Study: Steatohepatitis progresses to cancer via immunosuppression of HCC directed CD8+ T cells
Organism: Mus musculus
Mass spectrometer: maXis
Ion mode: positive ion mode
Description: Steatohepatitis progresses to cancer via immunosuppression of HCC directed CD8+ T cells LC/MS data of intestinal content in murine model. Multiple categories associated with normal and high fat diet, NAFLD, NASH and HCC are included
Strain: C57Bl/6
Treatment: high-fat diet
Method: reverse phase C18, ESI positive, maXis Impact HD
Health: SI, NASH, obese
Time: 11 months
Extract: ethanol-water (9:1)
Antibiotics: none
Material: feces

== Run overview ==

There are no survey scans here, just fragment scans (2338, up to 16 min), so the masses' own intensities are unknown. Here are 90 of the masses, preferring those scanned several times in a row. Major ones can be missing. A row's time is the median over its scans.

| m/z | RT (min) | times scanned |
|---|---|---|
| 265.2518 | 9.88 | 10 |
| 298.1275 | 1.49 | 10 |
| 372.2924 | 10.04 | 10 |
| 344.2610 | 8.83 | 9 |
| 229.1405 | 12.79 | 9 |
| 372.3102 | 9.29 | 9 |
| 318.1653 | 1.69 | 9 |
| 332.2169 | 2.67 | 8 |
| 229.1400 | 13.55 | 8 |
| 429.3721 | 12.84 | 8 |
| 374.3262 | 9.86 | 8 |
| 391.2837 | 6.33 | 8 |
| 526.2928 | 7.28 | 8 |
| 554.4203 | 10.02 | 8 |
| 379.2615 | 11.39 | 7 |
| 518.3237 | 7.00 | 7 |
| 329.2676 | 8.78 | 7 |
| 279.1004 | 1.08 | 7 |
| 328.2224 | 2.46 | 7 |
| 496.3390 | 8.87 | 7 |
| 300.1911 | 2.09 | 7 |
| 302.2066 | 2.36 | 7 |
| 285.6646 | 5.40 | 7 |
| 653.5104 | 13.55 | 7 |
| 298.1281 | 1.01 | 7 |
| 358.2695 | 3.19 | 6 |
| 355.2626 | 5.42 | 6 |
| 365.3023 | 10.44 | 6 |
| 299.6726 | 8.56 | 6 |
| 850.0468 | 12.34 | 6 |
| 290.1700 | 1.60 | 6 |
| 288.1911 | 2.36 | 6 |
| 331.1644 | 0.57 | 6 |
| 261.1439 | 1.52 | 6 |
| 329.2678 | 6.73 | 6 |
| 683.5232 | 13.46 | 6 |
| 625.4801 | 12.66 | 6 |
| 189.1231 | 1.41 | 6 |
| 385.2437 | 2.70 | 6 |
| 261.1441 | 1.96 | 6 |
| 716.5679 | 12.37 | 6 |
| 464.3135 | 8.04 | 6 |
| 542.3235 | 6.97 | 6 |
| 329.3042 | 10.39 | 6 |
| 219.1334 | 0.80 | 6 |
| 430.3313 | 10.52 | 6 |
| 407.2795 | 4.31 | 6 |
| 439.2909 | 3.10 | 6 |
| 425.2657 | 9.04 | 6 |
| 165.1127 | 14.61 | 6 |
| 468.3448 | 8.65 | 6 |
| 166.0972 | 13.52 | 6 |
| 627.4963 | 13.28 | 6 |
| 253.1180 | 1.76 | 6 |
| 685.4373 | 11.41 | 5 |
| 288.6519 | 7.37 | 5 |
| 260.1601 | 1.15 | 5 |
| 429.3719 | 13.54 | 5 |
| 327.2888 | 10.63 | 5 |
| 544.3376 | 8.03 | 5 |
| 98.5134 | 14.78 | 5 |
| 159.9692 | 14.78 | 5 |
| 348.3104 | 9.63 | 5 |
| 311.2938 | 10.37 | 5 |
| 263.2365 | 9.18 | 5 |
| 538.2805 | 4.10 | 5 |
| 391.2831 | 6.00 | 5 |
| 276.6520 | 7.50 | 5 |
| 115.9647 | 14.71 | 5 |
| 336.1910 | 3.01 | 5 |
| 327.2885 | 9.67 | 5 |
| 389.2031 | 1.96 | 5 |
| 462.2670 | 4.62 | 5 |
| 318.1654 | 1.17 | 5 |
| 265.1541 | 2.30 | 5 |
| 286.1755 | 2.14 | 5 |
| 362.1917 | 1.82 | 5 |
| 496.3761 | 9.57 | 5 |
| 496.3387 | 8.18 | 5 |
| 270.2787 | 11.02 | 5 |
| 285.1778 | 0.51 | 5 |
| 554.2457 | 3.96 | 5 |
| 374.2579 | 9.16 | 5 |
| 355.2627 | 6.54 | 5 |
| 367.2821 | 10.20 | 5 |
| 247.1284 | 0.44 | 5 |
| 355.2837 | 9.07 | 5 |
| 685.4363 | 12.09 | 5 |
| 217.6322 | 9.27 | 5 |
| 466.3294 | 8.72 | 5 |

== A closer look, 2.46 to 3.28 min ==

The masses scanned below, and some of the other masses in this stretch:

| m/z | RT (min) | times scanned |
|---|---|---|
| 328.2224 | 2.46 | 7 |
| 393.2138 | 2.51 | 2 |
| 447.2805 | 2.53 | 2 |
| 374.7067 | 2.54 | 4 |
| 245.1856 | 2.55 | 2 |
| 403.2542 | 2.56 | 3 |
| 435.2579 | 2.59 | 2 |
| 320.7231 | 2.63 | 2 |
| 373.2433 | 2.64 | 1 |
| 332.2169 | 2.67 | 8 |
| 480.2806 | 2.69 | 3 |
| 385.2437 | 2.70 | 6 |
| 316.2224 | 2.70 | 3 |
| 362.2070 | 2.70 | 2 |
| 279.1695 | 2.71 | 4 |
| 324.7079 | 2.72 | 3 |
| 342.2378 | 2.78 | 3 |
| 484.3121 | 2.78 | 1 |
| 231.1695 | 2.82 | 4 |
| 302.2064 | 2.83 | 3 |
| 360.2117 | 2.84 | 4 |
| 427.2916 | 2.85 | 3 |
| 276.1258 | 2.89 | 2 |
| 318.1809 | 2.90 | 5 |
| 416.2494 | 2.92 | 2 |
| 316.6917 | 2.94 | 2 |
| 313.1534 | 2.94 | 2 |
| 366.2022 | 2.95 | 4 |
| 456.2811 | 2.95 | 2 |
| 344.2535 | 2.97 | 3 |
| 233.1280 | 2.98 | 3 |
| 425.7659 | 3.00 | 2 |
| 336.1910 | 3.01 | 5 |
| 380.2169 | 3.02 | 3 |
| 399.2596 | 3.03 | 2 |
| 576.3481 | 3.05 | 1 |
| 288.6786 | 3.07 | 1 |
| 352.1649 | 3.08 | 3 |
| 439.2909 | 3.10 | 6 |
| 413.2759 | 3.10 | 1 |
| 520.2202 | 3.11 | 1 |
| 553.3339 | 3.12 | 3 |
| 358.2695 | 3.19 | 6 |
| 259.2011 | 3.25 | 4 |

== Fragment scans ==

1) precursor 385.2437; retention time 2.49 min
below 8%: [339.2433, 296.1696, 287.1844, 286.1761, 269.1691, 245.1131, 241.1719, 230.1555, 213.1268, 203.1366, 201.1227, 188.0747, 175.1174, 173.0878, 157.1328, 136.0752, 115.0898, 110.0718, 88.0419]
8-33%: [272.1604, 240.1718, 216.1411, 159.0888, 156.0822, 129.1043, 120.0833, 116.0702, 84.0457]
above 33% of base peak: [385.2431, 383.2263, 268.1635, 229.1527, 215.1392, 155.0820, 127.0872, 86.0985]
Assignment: Likely formula C18H32N4O5 ([M+H]+, ion C18H33N4O5+). A better scan would help confirm this. Confidence 0.90.
Peak formulas, by exact mass:
  110.0718: C5H8N3+
  116.0702: C5H10NO2+
  127.0872: C6H11N2O+
  136.0752: C8H10NO+
  155.0820: C7H11N2O2+
  157.1328: C8H17N2O+
  201.1227: C9H17N2O3+ (loss of C9H16N2O2)
  213.1268: C15H17O+
  215.1392: C10H19N2O3+ (loss of C8H14N2O2)
  245.1131: C10H17N2O5+ (loss of C8H16N2)
  272.1604: C12H22N3O4+ (loss of C6H11NO)
  286.1761: C13H24N3O4+ (loss of C5H9NO)
  385.2431: C18H33N4O5+ precursor

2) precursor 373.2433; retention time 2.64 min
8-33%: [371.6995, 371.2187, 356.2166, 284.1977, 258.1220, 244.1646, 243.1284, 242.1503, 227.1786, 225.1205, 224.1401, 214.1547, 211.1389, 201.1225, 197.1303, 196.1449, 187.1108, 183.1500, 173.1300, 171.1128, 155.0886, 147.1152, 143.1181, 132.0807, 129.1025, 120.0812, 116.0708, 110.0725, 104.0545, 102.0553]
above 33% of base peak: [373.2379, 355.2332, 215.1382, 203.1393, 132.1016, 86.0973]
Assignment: Likely formula C17H32N4O5 ([M+H]+, ion C17H33N4O5+). Confidence 0.94.
Chance of each structure for C17H32N4O5 [M+H]+:
  Gln-Leu-Leu, CC(C)CC(NC(=O)C(CC(C)C)NC(=O)C(N)CCC(N)=O)C(=O)O (0.06)
  Gln-Ile-Leu, CCC(C)C(NC(=O)C(N)CCC(N)=O)C(=O)NC(CC(C)C)C(=O)O (0.04)
  Gln-Leu-Ile, CCC(C)C(NC(=O)C(CC(C)C)NC(=O)C(N)CCC(N)=O)C(=O)O (0.03)
  other (0.87)
Peak formulas, by exact mass:
  86.0973: C5H12N+
  102.0553: C4H8NO2+
  116.0708: C5H10NO2+
  120.0812: C8H10N+
  129.1025: C6H13N2O+
  132.0807: C9H10N+
  132.1016: C6H14NO2+
  143.1181: C7H15N2O+
  171.1128: C8H15N2O2+
  183.1500: C10H19N2O+ (loss of C7H14N2O4)
  187.1108: C11H13N3+•
  196.1449: C10H18N3O+ (loss of C7H15NO4)
  203.1393: C9H19N2O3+ (loss of C8H14N2O2)
  214.1547: C10H20N3O2+ (loss of C7H13NO3)
  224.1401: C11H18N3O2+ (loss of C6H15NO3)
  225.1205: C6H17N4O5+ (loss of C11H16)
  242.1503: C11H20N3O3+ (loss of C6H13NO2)
  258.1220: C11H18N2O5+•
  284.1977: C14H26N3O3+ (loss of C3H7NO2)
  355.2332: C17H31N4O4+ (loss of H2O)

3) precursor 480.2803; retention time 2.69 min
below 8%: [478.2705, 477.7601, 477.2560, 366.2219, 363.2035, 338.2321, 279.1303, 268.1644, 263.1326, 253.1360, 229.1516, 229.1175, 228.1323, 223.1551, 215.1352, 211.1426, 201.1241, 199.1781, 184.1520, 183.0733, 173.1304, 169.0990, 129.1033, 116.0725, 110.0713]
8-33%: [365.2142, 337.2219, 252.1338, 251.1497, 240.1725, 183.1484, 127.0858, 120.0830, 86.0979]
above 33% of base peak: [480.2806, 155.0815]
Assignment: [M+H]+ of C23H37N5O6; a weak lead is CCC(C)C(NC(=O)C1CCCN1C(=O)CNC(=O)C1CCCN1)C(=O)N1CCCC1C(=O)O or something close to it. Confidence 0.52. Class: Polypeptides.
Chance of each structure for C23H37N5O6 [M+H]+:
  CCC(C)C(NC(=O)C1CCCN1C(=O)CNC(=O)C1CCCN1)C(=O)N1CCCC1C(=O)O (0.35)
  CC(C)CC(NC(=O)C1CCCN1C(=O)CNC(=O)C1CCCN1)C(=O)N1CCCC1C(=O)O (in silico) (0.04)
  other (0.61)
Peak formulas, by exact mass:
  110.0713: C5H8N3+
  127.0858: C6H11N2O+
  129.1033: C6H13N2O+
  155.0815: C7H11N2O2+
  201.1241: C9H17N2O3+
  211.1426: C9H17N5O+•
  252.1338: C12H18N3O3+
  279.1303: C9H19N4O6+
  338.2321: C19H32NO4+ (loss of C4H6N4O2)
  363.2035: C18H27N4O4+ (loss of C5H11NO2)
  480.2806: C23H38N5O6+ precursor

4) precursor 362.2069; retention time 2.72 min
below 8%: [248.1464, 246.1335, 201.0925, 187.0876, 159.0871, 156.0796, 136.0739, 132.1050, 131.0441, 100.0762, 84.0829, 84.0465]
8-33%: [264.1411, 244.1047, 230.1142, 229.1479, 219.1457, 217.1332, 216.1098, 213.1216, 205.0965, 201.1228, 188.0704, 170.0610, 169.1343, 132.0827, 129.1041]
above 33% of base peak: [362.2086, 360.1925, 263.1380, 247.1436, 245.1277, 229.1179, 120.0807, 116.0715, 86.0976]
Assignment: Likely formula C19H27N3O4 ([M+H]+, ion C19H28N3O4+). Confidence 0.94. Class: Carboxylic acids and derivatives.
Peak formulas, by exact mass:
  100.0762: C5H10NO+
  116.0715: C5H10NO2+
  120.0807: C8H10N+
  169.1343: C9H17N2O+ (loss of C10H11NO3)
  170.0610: C11H8NO+ (loss of C8H20N2O3)
  187.0876: C11H11N2O+ (loss of C8H17NO3)
  188.0704: C11H10NO2+ (loss of C8H18N2O2)
  201.1228: C9H17N2O3+ (loss of C10H11NO)
  205.0965: C11H13N2O2+ (loss of C8H15NO2)
  217.1332: C13H17N2O+ (loss of C6H11NO3)
  229.1179: C10H17N2O4+ (loss of C9H11N)
  230.1142: C9H16N3O4+ (loss of C10H12)
  245.1277: C14H17N2O2+ (loss of C5H11NO2)
  247.1436: C14H19N2O2+ (loss of C5H9NO2)
  362.2086: C19H28N3O4+ precursor

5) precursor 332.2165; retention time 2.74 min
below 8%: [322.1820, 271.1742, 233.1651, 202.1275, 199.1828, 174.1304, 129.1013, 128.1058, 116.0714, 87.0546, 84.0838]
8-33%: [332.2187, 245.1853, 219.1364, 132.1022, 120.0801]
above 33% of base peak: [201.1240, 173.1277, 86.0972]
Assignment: Likely formula C15H29N3O5 ([M+H]+, ion C15H30N3O5+). Confidence 0.97. Class: Carboxylic acids and derivatives.
Chance of each structure for C15H29N3O5 [M+H]+:
  Ser-Leu-Leu, CC(C)CC(NC(=O)C(CC(C)C)NC(=O)C(N)CO)C(=O)O (0.23)
  Ser-Leu-Ile, CCC(C)C(NC(=O)C(CC(C)C)NC(=O)C(N)CO)C(=O)O (0.09)
  Ser-Ile-Leu, CCC(C)C(NC(=O)C(N)CO)C(=O)NC(CC(C)C)C(=O)O (0.07)
  Ser-Ile-Ile, CCC(C)C(NC(=O)C(NC(=O)C(N)CO)C(C)CC)C(=O)O (0.05)
  other (0.56)
Peak formulas, by exact mass:
  86.0972: C5H12N+
  87.0546: C3H7N2O+
  116.0714: C5H10NO2+
  120.0801: C8H10N+
  132.1022: C6H14NO2+
  173.1277: C8H17N2O2+ (loss of C7H13NO3)
  201.1240: C9H17N2O3+ (loss of C6H13NO2)
  233.1651: C14H21N2O+
  245.1853: C12H25N2O3+ (loss of C3H5NO2)
  332.2187: C15H30N3O5+ precursor

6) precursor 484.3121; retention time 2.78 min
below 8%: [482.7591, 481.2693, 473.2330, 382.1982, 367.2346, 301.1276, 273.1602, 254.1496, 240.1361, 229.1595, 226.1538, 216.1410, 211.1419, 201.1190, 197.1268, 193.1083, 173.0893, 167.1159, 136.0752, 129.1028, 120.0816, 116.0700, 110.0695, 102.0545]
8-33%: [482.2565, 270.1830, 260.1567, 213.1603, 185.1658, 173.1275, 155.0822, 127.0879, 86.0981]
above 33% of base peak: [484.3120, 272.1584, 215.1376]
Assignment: Likely formula C23H41N5O6 ([M+H]+, ion C23H42N5O6+). Confidence 0.92.
Chance of each structure for C23H41N5O6 [M+H]+:
  CC(C)CC(NC(=O)C(N)C(C)C)C(=O)NCC(=O)N1CCCC1C(=O)NC(C(=O)O)C(C)C (0.22)
  CCC(C)C(NC(=O)C(N)C(C)C)C(=O)NCC(=O)N1CCCC1C(=O)NC(C(=O)O)C(C)C (in silico) (0.03)
  other (0.75)
Peak formulas, by exact mass:
  102.0545: C4H8NO2+
  116.0700: C5H10NO2+
  120.0816: C8H10N+
  129.1028: C6H13N2O+
  136.0752: C8H10NO+
  155.0822: C7H11N2O2+
  185.1658: C10H21N2O+
  193.1083: C9H13N4O+
  213.1603: C11H21N2O2+
  229.1595: C16H21O+
  254.1496: C12H20N3O3+
  260.1567: C20H20+•
  367.2346: C18H31N4O4+ (loss of C5H11NO2)
  382.1982: C18H28N3O6+ (loss of C5H14N2)
  484.3120: C23H42N5O6+ precursor

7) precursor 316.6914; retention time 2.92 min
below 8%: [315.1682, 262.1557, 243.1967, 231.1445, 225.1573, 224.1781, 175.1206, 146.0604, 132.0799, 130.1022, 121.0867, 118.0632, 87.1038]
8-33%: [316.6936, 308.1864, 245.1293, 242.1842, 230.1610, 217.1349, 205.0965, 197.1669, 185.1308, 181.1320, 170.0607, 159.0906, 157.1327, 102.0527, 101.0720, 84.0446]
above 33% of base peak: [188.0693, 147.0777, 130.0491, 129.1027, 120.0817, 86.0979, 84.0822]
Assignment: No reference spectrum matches. Formula: undetermined. Small ions: 84.0446 C4H6NO+.

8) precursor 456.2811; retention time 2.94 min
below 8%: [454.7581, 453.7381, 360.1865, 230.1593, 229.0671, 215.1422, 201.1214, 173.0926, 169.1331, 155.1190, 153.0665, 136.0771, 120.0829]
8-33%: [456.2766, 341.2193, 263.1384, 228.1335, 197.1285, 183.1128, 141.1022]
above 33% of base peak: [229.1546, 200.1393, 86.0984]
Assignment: Likely formula C21H37N5O6 ([M+H]+, ion C21H38N5O6+). Confidence 0.97.
Peak formulas, by exact mass:
  141.1022: C7H13N2O+
  153.0665: C7H9N2O2+
  169.1331: C9H17N2O+
  173.0926: C7H13N2O3+
  183.1128: C9H15N2O2+
  197.1285: C10H17N2O2+
  200.1393: C9H18N3O2+
  228.1335: C10H18N3O3+
  229.1546: C11H21N2O3+
  263.1384: C14H19N2O3+ (loss of C7H19N3O3)
  341.2193: C16H29N4O4+ (loss of C5H9NO2)
  360.1865: C14H26N5O6+ (loss of C7H12)
  456.2766: C21H38N5O6+ precursor

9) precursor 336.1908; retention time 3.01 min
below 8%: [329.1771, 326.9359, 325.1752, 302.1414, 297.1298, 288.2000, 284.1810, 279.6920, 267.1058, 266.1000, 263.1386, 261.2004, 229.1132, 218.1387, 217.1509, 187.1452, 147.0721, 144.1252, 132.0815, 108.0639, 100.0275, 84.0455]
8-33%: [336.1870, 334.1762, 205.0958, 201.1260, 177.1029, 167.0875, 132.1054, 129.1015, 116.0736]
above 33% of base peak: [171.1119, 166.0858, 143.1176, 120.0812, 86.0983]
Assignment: Likely formula C17H25N3O4 ([M+H]+, ion C17H26N3O4+). Confidence 0.93.
Chance of each structure for C17H25N3O4 [M+H]+:
  Gly-Leu-Phe, CC(C)CC(NC(=O)CN)C(=O)NC(Cc1ccccc1)C(=O)O (0.19)
  Leu-Gly-Phe, CC(C)CC(N)C(=O)NCC(=O)NC(Cc1ccccc1)C(=O)O (0.05)
  Val-Ala-Phe, CC(NC(=O)C(N)C(C)C)C(=O)NC(Cc1ccccc1)C(=O)O (0.04)
  other (0.72)
Peak formulas, by exact mass:
  120.0812: C8H10N+
  129.1015: C6H13N2O+
  132.0815: C9H10N+
  143.1176: C7H15N2O+ (loss of C10H11NO3)
  166.0858: C9H12NO2+ (loss of C8H14N2O2)
  177.1029: C10H13N2O+ (loss of C7H13NO3)
  187.1452: C9H19N2O2+ (loss of C8H7NO2)
  201.1260: C12H15N3+•
  218.1387: C10H20NO4+ (loss of C7H6N2)
  263.1386: C14H19N2O3+ (loss of C3H7NO)

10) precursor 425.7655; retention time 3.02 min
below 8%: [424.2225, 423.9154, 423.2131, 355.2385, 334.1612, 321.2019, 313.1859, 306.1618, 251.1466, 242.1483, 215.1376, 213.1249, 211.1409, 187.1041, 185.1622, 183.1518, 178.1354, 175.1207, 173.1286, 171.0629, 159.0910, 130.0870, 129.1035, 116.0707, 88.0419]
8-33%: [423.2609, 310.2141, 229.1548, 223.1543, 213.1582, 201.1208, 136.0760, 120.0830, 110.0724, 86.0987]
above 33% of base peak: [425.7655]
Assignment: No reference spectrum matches. Formula: undetermined. Small ions: 173.1286 C8H17N2O2+, 136.0760 C8H10NO+, 130.0870 C6H12NO2+, 116.0707 C5H10NO2+. Possible markers: 136.0760 (tyrosine immonium).

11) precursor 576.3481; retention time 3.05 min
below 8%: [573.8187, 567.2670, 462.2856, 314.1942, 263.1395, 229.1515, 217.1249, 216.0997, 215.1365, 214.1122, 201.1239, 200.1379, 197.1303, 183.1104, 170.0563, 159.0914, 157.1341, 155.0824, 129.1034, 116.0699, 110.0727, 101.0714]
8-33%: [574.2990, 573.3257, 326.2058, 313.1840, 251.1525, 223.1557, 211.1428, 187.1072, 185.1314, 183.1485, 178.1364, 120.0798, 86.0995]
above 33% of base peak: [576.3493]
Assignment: Likely formula C28H45N7O6 ([M+H]+, ion C28H46N7O6+). A better scan would help confirm this. Confidence 0.85.
Chance of each structure for C28H45N7O6 [M+H]+:
  CC(C)CC(NC(=O)C1CCCN1C(=O)C(CC(C)C)NC(=O)C(N)Cc1cnc[nH]1)C(=O)N1CCCC1C(=O)O (0.11)
  CCC(C)C(NC(=O)C1CCCN1C(=O)C(NC(=O)C(N)Cc1cnc[nH]1)C(C)CC)C(=O)N1CCCC1C(=O)O (in silico) (0.03)
  CCC(C)C(NC(=O)C(N)Cc1cnc[nH]1)C(=O)N1CCCC1C(=O)NC(CC(C)C)C(=O)N1CCCC1C(=O)O (in silico) (0.03)
  other (0.83)
Peak formulas, by exact mass:
  101.0714: C4H9N2O+
  116.0699: C5H10NO2+
  155.0824: C7H11N2O2+
  157.1341: C8H17N2O+
  159.0914: C10H11N2+
  170.0563: C6H8N3O3+
  183.1485: C10H19N2O+
  187.1072: C8H15N2O3+
  201.1239: C9H17N2O3+
  211.1428: C9H17N5O+•
  216.0997: C9H10N7+
  223.1557: C11H19N4O+
  251.1525: C14H21NO3+•
  263.1395: C14H19N2O3+
  313.1840: C9H25N6O6+
  314.1942: C12H24N7O3+
  326.2058: C14H26N6O3+•
  576.3493: C28H46N7O6+ precursor

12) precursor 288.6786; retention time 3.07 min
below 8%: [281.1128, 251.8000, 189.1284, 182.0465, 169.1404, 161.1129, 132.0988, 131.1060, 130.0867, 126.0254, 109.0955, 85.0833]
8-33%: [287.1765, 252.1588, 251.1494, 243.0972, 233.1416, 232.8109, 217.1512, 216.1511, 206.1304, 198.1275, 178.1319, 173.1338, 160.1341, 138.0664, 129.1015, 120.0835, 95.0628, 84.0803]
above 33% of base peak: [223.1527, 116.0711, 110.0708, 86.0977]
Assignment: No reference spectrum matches. Formula: undetermined. Small ions: 84.0803 C5H10N+.

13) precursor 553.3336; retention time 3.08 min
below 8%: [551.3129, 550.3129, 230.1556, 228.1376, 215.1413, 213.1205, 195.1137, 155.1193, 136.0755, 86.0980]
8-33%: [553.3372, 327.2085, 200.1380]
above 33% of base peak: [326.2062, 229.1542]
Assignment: Likely formula C26H44N6O7 ([M+H]+, ion C26H45N6O7+). Confidence 0.96.
Peak formulas, by exact mass:
  136.0755: C8H10NO+
  195.1137: C10H15N2O2+
  213.1205: C5H17N4O5+
  228.1376: C15H18NO+
  229.1542: C11H21N2O3+
  553.3372: C26H45N6O7+ precursor

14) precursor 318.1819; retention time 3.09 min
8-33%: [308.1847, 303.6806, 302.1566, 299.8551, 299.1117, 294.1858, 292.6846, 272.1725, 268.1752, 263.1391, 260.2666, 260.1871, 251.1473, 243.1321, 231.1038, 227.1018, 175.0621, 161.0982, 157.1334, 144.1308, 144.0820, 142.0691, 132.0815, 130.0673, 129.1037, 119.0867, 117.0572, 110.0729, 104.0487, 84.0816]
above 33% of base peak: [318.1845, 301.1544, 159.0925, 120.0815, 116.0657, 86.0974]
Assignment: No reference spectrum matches. Formula: undetermined. Small ions: 132.0815 C9H10N+, 120.0815 C8H10N+. Possible markers: 120.0815 (phenylalanine immonium).

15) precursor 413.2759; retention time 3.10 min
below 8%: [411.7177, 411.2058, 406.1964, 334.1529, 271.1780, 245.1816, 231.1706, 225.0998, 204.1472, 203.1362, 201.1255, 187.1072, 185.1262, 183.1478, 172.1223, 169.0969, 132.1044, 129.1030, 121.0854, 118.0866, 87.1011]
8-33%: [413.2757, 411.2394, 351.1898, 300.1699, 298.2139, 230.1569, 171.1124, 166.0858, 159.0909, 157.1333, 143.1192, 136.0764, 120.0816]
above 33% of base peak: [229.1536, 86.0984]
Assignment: Likely formula C20H36N4O5 ([M+H]+, ion C20H37N4O5+).

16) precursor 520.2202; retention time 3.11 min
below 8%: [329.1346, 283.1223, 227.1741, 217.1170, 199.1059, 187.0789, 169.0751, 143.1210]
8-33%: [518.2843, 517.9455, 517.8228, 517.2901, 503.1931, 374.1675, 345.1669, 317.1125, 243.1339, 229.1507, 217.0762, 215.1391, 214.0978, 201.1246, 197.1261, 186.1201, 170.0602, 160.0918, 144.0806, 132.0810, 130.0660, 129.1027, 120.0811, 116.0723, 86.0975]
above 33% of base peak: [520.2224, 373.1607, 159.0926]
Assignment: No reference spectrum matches. Formula: undetermined. Small ions: 144.0806 C10H10N+, 132.0810 C9H10N+, 129.1027 C6H13N2O+, 120.0811 C8H10N+. Possible markers: 120.0811 (phenylalanine immonium).

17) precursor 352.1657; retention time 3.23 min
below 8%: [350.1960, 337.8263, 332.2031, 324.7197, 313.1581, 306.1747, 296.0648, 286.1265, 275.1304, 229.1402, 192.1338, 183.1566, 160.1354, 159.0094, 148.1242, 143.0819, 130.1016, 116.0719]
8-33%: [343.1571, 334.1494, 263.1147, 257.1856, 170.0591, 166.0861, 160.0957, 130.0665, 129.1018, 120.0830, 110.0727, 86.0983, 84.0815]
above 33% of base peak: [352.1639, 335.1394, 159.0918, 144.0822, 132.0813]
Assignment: Likely formula C20H21N3O3 ([M+H]+, ion C20H22N3O3+). A better scan would help confirm this. Confidence 0.75.
Peak formulas, by exact mass:
  84.0815: C5H10N+
  129.1018: C6H13N2O+
  132.0813: C9H10N+
  143.0819: C6H11N2O2+
  159.0918: C10H11N2+ (loss of C10H11NO3)
  166.0861: C9H12NO2+ (loss of C11H10N2O)
  335.1394: C20H19N2O3+ (loss of NH3)
  352.1639: C20H22N3O3+ precursor

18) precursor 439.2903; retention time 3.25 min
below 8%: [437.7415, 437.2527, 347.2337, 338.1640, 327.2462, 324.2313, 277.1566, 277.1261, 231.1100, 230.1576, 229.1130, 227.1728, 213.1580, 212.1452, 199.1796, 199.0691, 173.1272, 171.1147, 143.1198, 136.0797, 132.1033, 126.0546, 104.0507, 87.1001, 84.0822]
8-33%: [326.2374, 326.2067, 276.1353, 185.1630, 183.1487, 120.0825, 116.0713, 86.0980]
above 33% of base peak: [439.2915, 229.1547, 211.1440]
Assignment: Likely formula C22H38N4O5 ([M+H]+, ion C22H39N4O5+). Confidence 0.93. Class: Polypeptides.
Chance of each structure for C22H38N4O5 [M+H]+:
  CCC(C)C(N)C(=O)N1CCCC1C(=O)NC(CC(C)C)C(=O)N1CCCC1C(=O)O (in silico) (0.07)
  CC(C)CC(N)C(=O)N1CCCC1C(=O)NC(CC(C)C)C(=O)N1CCCC1C(=O)O (in silico) (0.06)
  CCC(C)C(NC(=O)C1CCCN1C(=O)C(N)CC(C)C)C(=O)N1CCCC1C(=O)O (in silico) (0.04)
  other (0.83)
Peak formulas, by exact mass:
  116.0713: C5H10NO2+
  126.0546: C6H8NO2+
  183.1487: C10H19N2O+
  211.1440: C11H19N2O2+
  229.1547: C11H21N2O3+
  276.1353: C16H20O4+•
  324.2313: C20H28N4+•
  326.2067: C16H28N3O4+ (loss of C6H11NO)
  347.2337: C20H31N2O3+ (loss of C2H8N2O2)
  439.2915: C22H39N4O5+ precursor

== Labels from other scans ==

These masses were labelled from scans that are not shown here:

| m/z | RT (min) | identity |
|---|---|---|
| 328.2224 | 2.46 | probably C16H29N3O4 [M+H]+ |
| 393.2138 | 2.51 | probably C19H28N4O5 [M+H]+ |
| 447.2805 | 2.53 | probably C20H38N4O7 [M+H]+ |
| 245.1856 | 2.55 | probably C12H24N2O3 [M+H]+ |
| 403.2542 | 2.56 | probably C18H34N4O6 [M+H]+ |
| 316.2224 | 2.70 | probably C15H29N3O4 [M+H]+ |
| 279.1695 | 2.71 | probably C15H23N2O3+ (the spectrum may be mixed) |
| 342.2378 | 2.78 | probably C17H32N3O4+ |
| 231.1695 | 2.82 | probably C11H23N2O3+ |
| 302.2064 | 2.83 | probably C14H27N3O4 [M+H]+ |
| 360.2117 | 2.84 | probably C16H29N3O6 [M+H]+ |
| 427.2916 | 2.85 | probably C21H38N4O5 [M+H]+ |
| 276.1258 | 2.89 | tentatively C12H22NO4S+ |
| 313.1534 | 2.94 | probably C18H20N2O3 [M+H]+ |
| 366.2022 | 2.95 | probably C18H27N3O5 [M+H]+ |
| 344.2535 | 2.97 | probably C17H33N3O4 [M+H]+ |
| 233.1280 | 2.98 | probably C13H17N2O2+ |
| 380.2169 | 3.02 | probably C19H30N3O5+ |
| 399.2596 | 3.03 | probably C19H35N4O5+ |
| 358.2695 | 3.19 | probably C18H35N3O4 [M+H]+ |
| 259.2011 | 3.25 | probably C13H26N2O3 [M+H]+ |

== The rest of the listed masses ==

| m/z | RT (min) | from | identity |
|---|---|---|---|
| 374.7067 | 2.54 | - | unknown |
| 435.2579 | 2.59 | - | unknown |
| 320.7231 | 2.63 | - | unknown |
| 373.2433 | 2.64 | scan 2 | probably C17H32N4O5 [M+H]+ |
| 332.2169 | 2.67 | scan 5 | probably C15H29N3O5 [M+H]+ |
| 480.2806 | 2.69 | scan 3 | tentatively CCC(C)C(NC(=O)C1CCCN1C(=O)CNC(=O)C1CCCN1)C(=O)N1CCCC1C(=O)O or an isomer, C23H37N5O6 [M+H]+ |
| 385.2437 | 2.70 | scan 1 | probably C18H32N4O5 [M+H]+ |
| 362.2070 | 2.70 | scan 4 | probably C19H27N3O4 [M+H]+ |
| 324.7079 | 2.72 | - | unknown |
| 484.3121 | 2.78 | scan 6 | probably C23H41N5O6 [M+H]+ |
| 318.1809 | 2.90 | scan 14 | unknown |
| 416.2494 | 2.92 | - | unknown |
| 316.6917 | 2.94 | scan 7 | unknown |
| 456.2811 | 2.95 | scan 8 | probably C21H37N5O6 [M+H]+ |
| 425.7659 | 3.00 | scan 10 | unknown |
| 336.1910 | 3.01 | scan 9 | probably C17H25N3O4 [M+H]+ |
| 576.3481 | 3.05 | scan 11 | probably C28H45N7O6 [M+H]+ |
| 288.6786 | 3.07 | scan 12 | unknown |
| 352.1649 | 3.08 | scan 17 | probably C20H21N3O3 [M+H]+ |
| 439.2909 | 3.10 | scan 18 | probably C22H38N4O5 [M+H]+ |
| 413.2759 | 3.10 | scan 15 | probably C20H36N4O5 [M+H]+ |
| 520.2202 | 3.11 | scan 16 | unknown |
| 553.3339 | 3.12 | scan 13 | probably C26H44N6O7 [M+H]+ |